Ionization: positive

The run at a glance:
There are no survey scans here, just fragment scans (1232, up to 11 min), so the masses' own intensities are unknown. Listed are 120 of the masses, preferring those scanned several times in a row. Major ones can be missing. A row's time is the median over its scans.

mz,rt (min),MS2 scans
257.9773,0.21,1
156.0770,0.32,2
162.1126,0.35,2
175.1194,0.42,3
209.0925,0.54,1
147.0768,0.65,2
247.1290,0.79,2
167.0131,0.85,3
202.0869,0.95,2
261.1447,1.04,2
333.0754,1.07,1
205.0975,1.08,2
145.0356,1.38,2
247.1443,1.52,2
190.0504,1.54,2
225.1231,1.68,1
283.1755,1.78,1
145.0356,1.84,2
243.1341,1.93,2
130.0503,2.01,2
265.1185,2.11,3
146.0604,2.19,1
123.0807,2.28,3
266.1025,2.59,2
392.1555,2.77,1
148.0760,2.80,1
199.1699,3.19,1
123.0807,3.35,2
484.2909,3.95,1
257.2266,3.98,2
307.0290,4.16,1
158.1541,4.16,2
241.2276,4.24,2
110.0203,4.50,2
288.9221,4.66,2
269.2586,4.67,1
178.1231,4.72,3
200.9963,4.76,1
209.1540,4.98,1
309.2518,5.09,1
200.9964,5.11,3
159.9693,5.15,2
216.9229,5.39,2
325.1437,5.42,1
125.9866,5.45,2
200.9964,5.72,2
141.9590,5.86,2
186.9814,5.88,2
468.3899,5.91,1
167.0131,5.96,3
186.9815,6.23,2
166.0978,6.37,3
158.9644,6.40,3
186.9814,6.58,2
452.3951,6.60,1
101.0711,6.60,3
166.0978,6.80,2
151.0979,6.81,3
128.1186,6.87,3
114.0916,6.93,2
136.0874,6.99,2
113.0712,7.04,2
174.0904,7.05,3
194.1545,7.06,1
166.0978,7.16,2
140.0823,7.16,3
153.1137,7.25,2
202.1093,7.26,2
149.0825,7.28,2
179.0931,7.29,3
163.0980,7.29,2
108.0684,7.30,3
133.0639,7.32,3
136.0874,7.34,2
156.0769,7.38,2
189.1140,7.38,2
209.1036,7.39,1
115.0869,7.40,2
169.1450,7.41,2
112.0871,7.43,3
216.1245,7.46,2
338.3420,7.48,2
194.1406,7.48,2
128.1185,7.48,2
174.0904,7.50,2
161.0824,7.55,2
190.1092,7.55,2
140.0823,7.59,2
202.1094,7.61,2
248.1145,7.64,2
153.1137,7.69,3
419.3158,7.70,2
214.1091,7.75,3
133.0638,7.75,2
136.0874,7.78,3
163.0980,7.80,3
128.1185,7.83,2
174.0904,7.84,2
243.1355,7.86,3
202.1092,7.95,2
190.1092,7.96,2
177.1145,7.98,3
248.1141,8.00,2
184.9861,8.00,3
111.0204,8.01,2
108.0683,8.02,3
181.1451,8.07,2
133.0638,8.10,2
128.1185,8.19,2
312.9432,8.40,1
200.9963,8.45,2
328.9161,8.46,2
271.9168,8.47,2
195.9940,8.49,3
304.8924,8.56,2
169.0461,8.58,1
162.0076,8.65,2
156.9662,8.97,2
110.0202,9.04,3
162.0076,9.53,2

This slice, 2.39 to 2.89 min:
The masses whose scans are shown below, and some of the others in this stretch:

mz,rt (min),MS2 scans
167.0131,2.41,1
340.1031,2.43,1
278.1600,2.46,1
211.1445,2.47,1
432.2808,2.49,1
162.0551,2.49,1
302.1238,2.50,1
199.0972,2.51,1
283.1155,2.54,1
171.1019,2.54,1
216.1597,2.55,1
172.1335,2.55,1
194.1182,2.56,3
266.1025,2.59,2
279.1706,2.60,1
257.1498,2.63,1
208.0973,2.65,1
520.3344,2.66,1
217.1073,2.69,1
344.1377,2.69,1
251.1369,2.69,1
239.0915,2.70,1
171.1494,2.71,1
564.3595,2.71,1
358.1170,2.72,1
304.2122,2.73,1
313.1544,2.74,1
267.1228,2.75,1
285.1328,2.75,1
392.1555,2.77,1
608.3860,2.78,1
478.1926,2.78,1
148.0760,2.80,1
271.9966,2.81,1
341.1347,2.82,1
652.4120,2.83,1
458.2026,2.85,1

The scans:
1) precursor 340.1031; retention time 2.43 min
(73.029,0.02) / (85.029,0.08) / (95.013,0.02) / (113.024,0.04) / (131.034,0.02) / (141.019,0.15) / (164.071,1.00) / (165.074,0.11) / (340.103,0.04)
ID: Assigned ions: 164.071 C9H10NO2+, 141.019 C6H5O4+, 85.029 C4H5O2+. Composition C15H18NO8+; not identified further. (p = 1.00) Class: Organooxygen compounds.

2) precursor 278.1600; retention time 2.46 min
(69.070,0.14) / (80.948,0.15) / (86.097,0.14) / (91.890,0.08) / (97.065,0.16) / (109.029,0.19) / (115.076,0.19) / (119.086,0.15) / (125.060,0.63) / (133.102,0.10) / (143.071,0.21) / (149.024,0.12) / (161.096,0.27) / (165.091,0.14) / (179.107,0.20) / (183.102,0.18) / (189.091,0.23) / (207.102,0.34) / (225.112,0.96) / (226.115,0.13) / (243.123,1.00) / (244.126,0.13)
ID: Peaks explained: 243.123 C12H19O5+, 225.112 C12H17O4+. Likely formula C12H20O6 ([M+NH4]+, ion C12H24NO6+). (p = 0.96)

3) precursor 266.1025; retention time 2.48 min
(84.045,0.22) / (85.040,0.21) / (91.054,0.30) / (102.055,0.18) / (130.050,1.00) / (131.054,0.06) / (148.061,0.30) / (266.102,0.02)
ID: Fragment formulas: 148.061 C5H10NO4+, 130.050 C5H8NO3+, 102.055 C4H8NO2+, 91.054 C7H7+, 84.045 C4H6NO+. N-Phenylacetylglutamic acid, C13H15NO5, [M+H]+, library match (level 2). SMILES O=C(O)CCC(NC(=O)Cc1ccccc1)C(=O)O

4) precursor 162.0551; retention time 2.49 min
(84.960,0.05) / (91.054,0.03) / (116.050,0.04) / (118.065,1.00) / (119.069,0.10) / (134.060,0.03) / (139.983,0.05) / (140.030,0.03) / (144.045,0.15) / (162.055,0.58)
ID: Assigned product ions: 144.045 C9H6NO+, 118.065 C8H8N+, 116.050 C8H6N+. Composition C9H8NO2+; not identified further. (p = 1.00)

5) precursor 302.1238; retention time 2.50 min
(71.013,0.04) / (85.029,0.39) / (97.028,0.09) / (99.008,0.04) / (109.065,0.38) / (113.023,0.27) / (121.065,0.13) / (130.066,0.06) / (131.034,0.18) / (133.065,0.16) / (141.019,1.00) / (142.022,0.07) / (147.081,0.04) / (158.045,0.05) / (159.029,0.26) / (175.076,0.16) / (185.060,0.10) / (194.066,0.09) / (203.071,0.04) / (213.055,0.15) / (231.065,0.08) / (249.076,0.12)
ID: Peaks explained: 141.019 C6H5O4+, 113.023 C5H5O3+, 109.065 C7H9O+, 85.029 C4H5O2+. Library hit: P-cresol glucuronide; C13H16O7; [M+NH4]+; Cc1ccc(OC2OC(C(=O)O)C(O)C(O)C2O)cc1. No standard was run, so an isomer is possible.

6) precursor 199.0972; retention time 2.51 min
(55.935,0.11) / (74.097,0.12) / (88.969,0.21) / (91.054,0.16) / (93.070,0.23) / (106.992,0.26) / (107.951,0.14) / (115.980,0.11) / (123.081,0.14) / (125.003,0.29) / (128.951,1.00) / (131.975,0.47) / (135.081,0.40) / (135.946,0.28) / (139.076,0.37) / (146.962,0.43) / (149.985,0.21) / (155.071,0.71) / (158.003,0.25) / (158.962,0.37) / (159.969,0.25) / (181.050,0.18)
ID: Ion formula probably C10H15O4+. This spectrum alone may not be enough to confirm it. Some main peaks are unassigned, so the spectrum may be mixed.

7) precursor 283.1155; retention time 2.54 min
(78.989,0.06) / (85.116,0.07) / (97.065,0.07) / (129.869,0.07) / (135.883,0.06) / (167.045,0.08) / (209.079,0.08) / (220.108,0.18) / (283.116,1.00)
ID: Comes out with scan 2, and together they fit one molecule, C12H20O6, as [M+NH4]+ there and [M+Na]+ here. That would make the ion C12H20NaO6+.
Chance of each structure for C12H20O6 [M+Na]+:
1,2,3-tripropanoylglycerol, CCC(=O)OCC(COC(=O)CC)OC(=O)CC 46%
not listed 54%

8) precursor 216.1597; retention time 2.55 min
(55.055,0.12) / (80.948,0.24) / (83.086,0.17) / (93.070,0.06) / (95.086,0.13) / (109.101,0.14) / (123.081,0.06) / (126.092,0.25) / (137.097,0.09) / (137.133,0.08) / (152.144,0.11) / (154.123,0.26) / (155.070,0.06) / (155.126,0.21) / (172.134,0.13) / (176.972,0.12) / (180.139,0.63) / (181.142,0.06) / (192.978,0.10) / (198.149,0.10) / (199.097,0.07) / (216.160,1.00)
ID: Ion formula probably C11H22NO3+. Another ion of the same compound would help confirm this. (p = 0.71)

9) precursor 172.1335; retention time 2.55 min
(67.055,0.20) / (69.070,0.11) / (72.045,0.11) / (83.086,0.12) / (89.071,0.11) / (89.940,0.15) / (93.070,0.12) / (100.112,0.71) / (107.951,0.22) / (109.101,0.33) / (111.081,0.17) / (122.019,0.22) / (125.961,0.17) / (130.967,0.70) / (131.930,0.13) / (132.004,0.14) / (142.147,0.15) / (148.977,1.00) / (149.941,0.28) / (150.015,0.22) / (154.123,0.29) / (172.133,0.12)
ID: Assigned product ions: 154.123 C9H16NO+, 111.081 C7H11O+, 109.101 C8H13+, 93.070 C7H9+, 83.086 C6H11+, 67.055 C5H7+. Composition C9H18NO2+; not identified further. Some main peaks are unassigned, so the spectrum may be mixed.

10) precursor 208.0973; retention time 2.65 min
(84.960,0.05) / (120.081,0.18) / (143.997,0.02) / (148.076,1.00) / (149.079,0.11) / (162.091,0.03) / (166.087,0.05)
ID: Fragment formulas: 166.087 C9H12NO2+, 148.076 C9H10NO+, 120.081 C8H10N+. Likely formula C11H13NO3 ([M+H]+, ion C11H14NO3+). (p = 0.72)

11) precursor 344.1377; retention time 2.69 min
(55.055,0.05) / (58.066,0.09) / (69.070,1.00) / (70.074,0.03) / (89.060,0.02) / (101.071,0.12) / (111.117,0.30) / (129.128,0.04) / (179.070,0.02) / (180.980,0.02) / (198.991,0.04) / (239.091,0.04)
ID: Candidate ion formulas, none certain: C12H26NO8S+ 0.56. If C12H26NO8S+: fragment formulas: 111.117 C8H15+, 69.070 C5H9+, 55.055 C4H7+.

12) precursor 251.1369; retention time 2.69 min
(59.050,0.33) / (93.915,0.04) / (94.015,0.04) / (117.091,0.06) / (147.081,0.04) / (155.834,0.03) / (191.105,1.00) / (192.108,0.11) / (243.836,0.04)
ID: Small ions: 117.091 C6H13O2+, 59.050 C3H7O+.

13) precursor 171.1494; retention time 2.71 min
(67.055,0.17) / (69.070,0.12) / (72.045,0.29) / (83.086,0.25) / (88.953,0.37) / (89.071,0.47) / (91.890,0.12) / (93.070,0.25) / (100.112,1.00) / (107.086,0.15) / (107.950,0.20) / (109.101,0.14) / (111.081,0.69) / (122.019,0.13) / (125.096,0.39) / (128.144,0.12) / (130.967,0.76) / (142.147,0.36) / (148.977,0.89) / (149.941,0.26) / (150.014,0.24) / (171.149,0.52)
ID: Assigned product ions: 125.096 C8H13O+, 111.081 C7H11O+, 100.112 C6H14N+, 93.070 C7H9+, 89.071 C3H9N2O+, 72.045 C3H6NO+. Likely formula C9H18N2O ([M+H]+, ion C9H19N2O+). (p = 0.82)

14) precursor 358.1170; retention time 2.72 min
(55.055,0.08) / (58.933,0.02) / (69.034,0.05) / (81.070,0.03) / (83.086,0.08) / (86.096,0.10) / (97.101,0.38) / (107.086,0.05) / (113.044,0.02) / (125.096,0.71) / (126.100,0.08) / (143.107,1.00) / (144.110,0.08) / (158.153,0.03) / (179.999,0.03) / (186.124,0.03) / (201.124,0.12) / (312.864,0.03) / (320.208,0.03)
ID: Candidate ion formulas, none certain: C15H21ClN3O5+ 0.44. Small ions: 143.107 C8H15O2+, 125.096 C8H13O+, 97.101 C7H13+, 86.096 C5H12N+, 55.055 C4H7+.

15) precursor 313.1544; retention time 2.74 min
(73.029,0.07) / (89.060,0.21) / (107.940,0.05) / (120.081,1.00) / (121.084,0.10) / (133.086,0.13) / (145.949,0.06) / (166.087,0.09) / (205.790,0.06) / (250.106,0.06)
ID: Peaks explained: 166.087 C9H12NO2+, 120.081 C8H10N+, 73.029 C3H5O2+. [M+H]+ of C18H20N2O3; probably Phe-Phe, NC(Cc1ccccc1)C(=O)NC(Cc1ccccc1)C(=O)O or a near isomer. (p = 0.89)

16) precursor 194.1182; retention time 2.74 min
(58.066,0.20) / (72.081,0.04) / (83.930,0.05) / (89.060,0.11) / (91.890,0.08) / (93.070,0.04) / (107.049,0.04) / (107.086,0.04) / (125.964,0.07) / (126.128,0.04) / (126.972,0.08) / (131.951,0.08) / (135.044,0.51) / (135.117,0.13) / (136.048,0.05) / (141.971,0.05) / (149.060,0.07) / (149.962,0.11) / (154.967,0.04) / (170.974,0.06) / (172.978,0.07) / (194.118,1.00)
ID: Peaks explained: 149.060 C9H9O2+, 135.117 C10H15+, 135.044 C8H7O2+, 58.066 C3H8N+. Ion formula probably C11H16NO2+. (p = 0.66).
Chance of each structure for C11H16NO2 [M]+:
(3-carboxyphenyl)methyl-trimethylazanium, C[N+](C)(C)Cc1cccc(C(=O)O)c1 47%
(4-carboxyphenyl)methyl-trimethylazanium, C[N+](C)(C)Cc1ccc(C(=O)O)cc1 5%
not listed 48%

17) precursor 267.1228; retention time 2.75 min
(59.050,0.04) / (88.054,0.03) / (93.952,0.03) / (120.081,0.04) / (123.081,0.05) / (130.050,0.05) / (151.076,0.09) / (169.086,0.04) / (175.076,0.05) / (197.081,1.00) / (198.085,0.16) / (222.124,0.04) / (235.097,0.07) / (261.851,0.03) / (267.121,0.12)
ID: Fragments: 235.097 C13H15O4+, 197.081 C10H13O4+, 151.076 C9H11O2+, 123.081 C8H11O+. [M+H]+ of C14H18O5; best candidate, uncertain: COC1=C(OC)C(=O)C(CCC(C)C=O)=C(C)C1=O. (p = 0.60).
Chance of each structure for C14H18O5 [M+H]+:
COC1=C(OC)C(=O)C(CCC(C)C=O)=C(C)C1=O 60%
not listed 40%

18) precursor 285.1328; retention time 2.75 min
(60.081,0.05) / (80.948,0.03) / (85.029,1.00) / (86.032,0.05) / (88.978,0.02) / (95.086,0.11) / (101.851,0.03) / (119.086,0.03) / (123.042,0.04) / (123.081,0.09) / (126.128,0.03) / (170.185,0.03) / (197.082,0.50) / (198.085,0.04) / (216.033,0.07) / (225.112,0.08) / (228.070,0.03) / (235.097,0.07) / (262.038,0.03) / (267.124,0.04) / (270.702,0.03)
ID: Candidate ion formulas, none certain: C14H21O6+ 0.74. If right, neutral C14H20O6, [M+H]+. If C14H21O6+: fragments: 197.082 C10H13O4+, 123.081 C8H11O+, 95.086 C7H11+, 85.029 C4H5O2+.

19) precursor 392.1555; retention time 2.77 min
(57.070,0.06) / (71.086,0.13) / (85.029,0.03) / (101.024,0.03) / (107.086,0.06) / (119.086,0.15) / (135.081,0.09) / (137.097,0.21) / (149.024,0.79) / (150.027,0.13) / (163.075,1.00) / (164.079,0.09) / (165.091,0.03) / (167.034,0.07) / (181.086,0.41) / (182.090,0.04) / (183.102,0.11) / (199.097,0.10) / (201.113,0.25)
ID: Peaks explained: 201.113 C10H17O4+, 181.086 C10H13O3+, 163.075 C10H11O2+, 149.024 C8H5O3+, 137.097 C9H13O+, 119.086 C9H11+. Likely formula C16H22O10 ([M+NH4]+, ion C16H26NO10+). (p = 0.92).
Chance of each structure for C16H22O10 [M+NH4]+:
CC(=CC1C(C(=O)OC2OC(C(=O)O)C(O)C(O)C2O)C1(C)C)C(=O)O 13%
not listed 87%

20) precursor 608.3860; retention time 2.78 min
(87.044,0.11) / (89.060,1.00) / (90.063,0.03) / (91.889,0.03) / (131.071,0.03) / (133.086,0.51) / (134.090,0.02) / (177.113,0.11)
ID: [M+NH4]+ of C26H54O14. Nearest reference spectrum HO-PEG13-OH, OCCOCCOCCOCCOCCOCCOCCOCCOCCOCCOCCOCCOCCO; the fit is partial, so an isomer is as likely.

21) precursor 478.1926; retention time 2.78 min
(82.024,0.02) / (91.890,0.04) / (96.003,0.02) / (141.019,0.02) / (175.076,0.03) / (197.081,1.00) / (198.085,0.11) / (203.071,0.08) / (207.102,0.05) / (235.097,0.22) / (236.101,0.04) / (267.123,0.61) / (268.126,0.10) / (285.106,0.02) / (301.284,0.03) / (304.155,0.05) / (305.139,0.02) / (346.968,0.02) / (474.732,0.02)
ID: Assigned ions: 267.123 C14H19O5+, 197.081 C10H13O4+. Likely formula C20H28O12 ([M+NH4]+, ion C20H32NO12+). (p = 0.94)

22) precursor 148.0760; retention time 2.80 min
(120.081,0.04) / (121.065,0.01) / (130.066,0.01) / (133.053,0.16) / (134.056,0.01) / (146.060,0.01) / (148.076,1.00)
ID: Peaks explained: 130.066 C9H8N+, 120.081 C8H10N+. Composition C9H10NO+; not identified further. (p = 1.00)

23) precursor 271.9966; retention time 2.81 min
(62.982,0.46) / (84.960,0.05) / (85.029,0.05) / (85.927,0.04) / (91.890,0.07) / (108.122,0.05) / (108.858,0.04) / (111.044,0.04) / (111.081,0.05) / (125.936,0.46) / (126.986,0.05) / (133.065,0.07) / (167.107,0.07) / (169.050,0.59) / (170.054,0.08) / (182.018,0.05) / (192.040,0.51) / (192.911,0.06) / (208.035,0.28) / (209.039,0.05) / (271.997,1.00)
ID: Mass differences fit SO3 to 192.040. Small ions: 85.029 C4H5O2+.

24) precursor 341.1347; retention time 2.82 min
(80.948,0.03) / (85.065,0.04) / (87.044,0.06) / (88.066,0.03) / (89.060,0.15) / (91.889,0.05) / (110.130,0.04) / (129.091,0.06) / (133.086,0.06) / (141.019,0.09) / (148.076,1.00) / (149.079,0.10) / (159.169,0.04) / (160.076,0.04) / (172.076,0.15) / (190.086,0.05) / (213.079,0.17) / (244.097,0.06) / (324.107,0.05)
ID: Assigned ions: 172.076 C11H10NO+, 148.076 C9H10NO+. Likely formula C15H17NO7 ([M+NH4]+, ion C15H21N2O7+). (p = 0.95)

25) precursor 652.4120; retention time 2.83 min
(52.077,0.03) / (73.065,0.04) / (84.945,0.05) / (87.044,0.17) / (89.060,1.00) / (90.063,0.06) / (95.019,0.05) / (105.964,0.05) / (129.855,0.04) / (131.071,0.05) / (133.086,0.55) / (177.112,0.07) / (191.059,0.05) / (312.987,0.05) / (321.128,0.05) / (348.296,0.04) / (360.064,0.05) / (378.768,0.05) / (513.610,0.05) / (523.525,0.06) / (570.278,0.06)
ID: Fragment formulas: 133.086 C6H13O3+, 89.060 C4H9O2+, 87.044 C4H7O2+. Likely HO-PEG14-OH, OCCOCCOCCOCCOCCOCCOCCOCCOCCOCCOCCOCCOCCOCCO (C28H58O15, [M+NH4]+). (p = 0.83). Class: Organooxygen compounds.
Chance of each structure for C28H58O15 [M+NH4]+:
HO-PEG14-OH, OCCOCCOCCOCCOCCOCCOCCOCCOCCOCCOCCOCCOCCOCCO 83%
not listed 17%

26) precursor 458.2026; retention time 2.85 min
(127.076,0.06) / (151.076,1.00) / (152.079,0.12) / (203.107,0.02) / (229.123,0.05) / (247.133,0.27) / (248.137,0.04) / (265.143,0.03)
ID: Fragment formulas: 247.133 C15H19O3+, 151.076 C9H11O2+. Likely formula C21H28O10 ([M+NH4]+, ion C21H32NO10+). (p = 0.99). Class: Organooxygen compounds.
Chance of each structure for C21H28O10 [M+NH4]+:
gamma-CEHC glucuronide, Cc1c(OC2OC(C(=O)O)C(O)C(O)C2O)cc2c(c1C)OC(C)(CCC(=O)O)CC2 45%
not listed 55%

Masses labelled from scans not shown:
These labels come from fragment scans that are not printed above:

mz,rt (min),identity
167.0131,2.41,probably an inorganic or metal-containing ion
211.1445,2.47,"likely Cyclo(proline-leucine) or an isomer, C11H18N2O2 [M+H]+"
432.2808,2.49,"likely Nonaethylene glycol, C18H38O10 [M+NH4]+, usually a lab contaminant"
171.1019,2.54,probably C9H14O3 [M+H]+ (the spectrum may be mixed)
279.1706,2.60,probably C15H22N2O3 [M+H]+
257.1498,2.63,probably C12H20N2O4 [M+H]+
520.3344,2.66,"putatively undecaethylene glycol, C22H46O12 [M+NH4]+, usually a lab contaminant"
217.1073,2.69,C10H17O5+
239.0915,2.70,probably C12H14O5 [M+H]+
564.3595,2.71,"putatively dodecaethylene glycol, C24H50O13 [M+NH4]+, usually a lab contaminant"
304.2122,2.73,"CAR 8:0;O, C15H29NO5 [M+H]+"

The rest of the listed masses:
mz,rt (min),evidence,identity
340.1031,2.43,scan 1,C15H18NO8+
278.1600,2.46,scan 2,probably C12H20O6 [M+NH4]+
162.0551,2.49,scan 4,C9H8NO2+
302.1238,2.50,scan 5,"putatively P-cresol glucuronide or an isomer, C13H16O7 [M+NH4]+"
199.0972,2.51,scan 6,tentatively C10H15O4+ (the spectrum may be mixed)
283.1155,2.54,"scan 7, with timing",probably [M+Na]+ of the molecule that gives 278.1600 (C12H20O6)
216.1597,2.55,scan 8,tentatively C11H22NO3+
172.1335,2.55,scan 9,probably C9H18NO2+ (the spectrum may be mixed)
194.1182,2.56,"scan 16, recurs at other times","tentatively C11H16NO2+ (perhaps background, or a peak's tail)"
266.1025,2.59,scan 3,"putatively N-Phenylacetylglutamic acid, C13H15NO5 [M+H]+"
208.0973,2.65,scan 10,probably C11H13NO3 [M+H]+
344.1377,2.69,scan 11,unknown
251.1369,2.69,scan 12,unknown
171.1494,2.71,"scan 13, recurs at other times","probably C9H18N2O [M+H]+ (perhaps background, or a peak's tail)"
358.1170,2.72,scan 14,unknown
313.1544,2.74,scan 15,"likely Phe-Phe or an isomer, C18H20N2O3 [M+H]+"
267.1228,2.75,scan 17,"tentatively COC1=C(OC)C(=O)C(CCC(C)C=O)=C(C)C1=O, C14H18O5 [M+H]+"
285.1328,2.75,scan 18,unknown
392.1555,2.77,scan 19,probably C16H22O10 [M+NH4]+
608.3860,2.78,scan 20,"tentatively HO-PEG13-OH or an isomer, C26H54O14 [M+NH4]+, usually a lab contaminant"
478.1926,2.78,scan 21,probably C20H28O12 [M+NH4]+
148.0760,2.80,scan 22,C9H10NO+
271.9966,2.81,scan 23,unknown
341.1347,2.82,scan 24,probably C15H17NO7 [M+NH4]+
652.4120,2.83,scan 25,"likely HO-PEG14-OH, C28H58O15 [M+NH4]+, usually a lab contaminant"
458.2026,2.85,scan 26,probably C21H28O10 [M+NH4]+

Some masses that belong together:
- At 2.46 min, 2 masses probably come from one molecule, C12H20O6: 278.1600 [M+NH4]+ and 283.1155 [M+Na]+.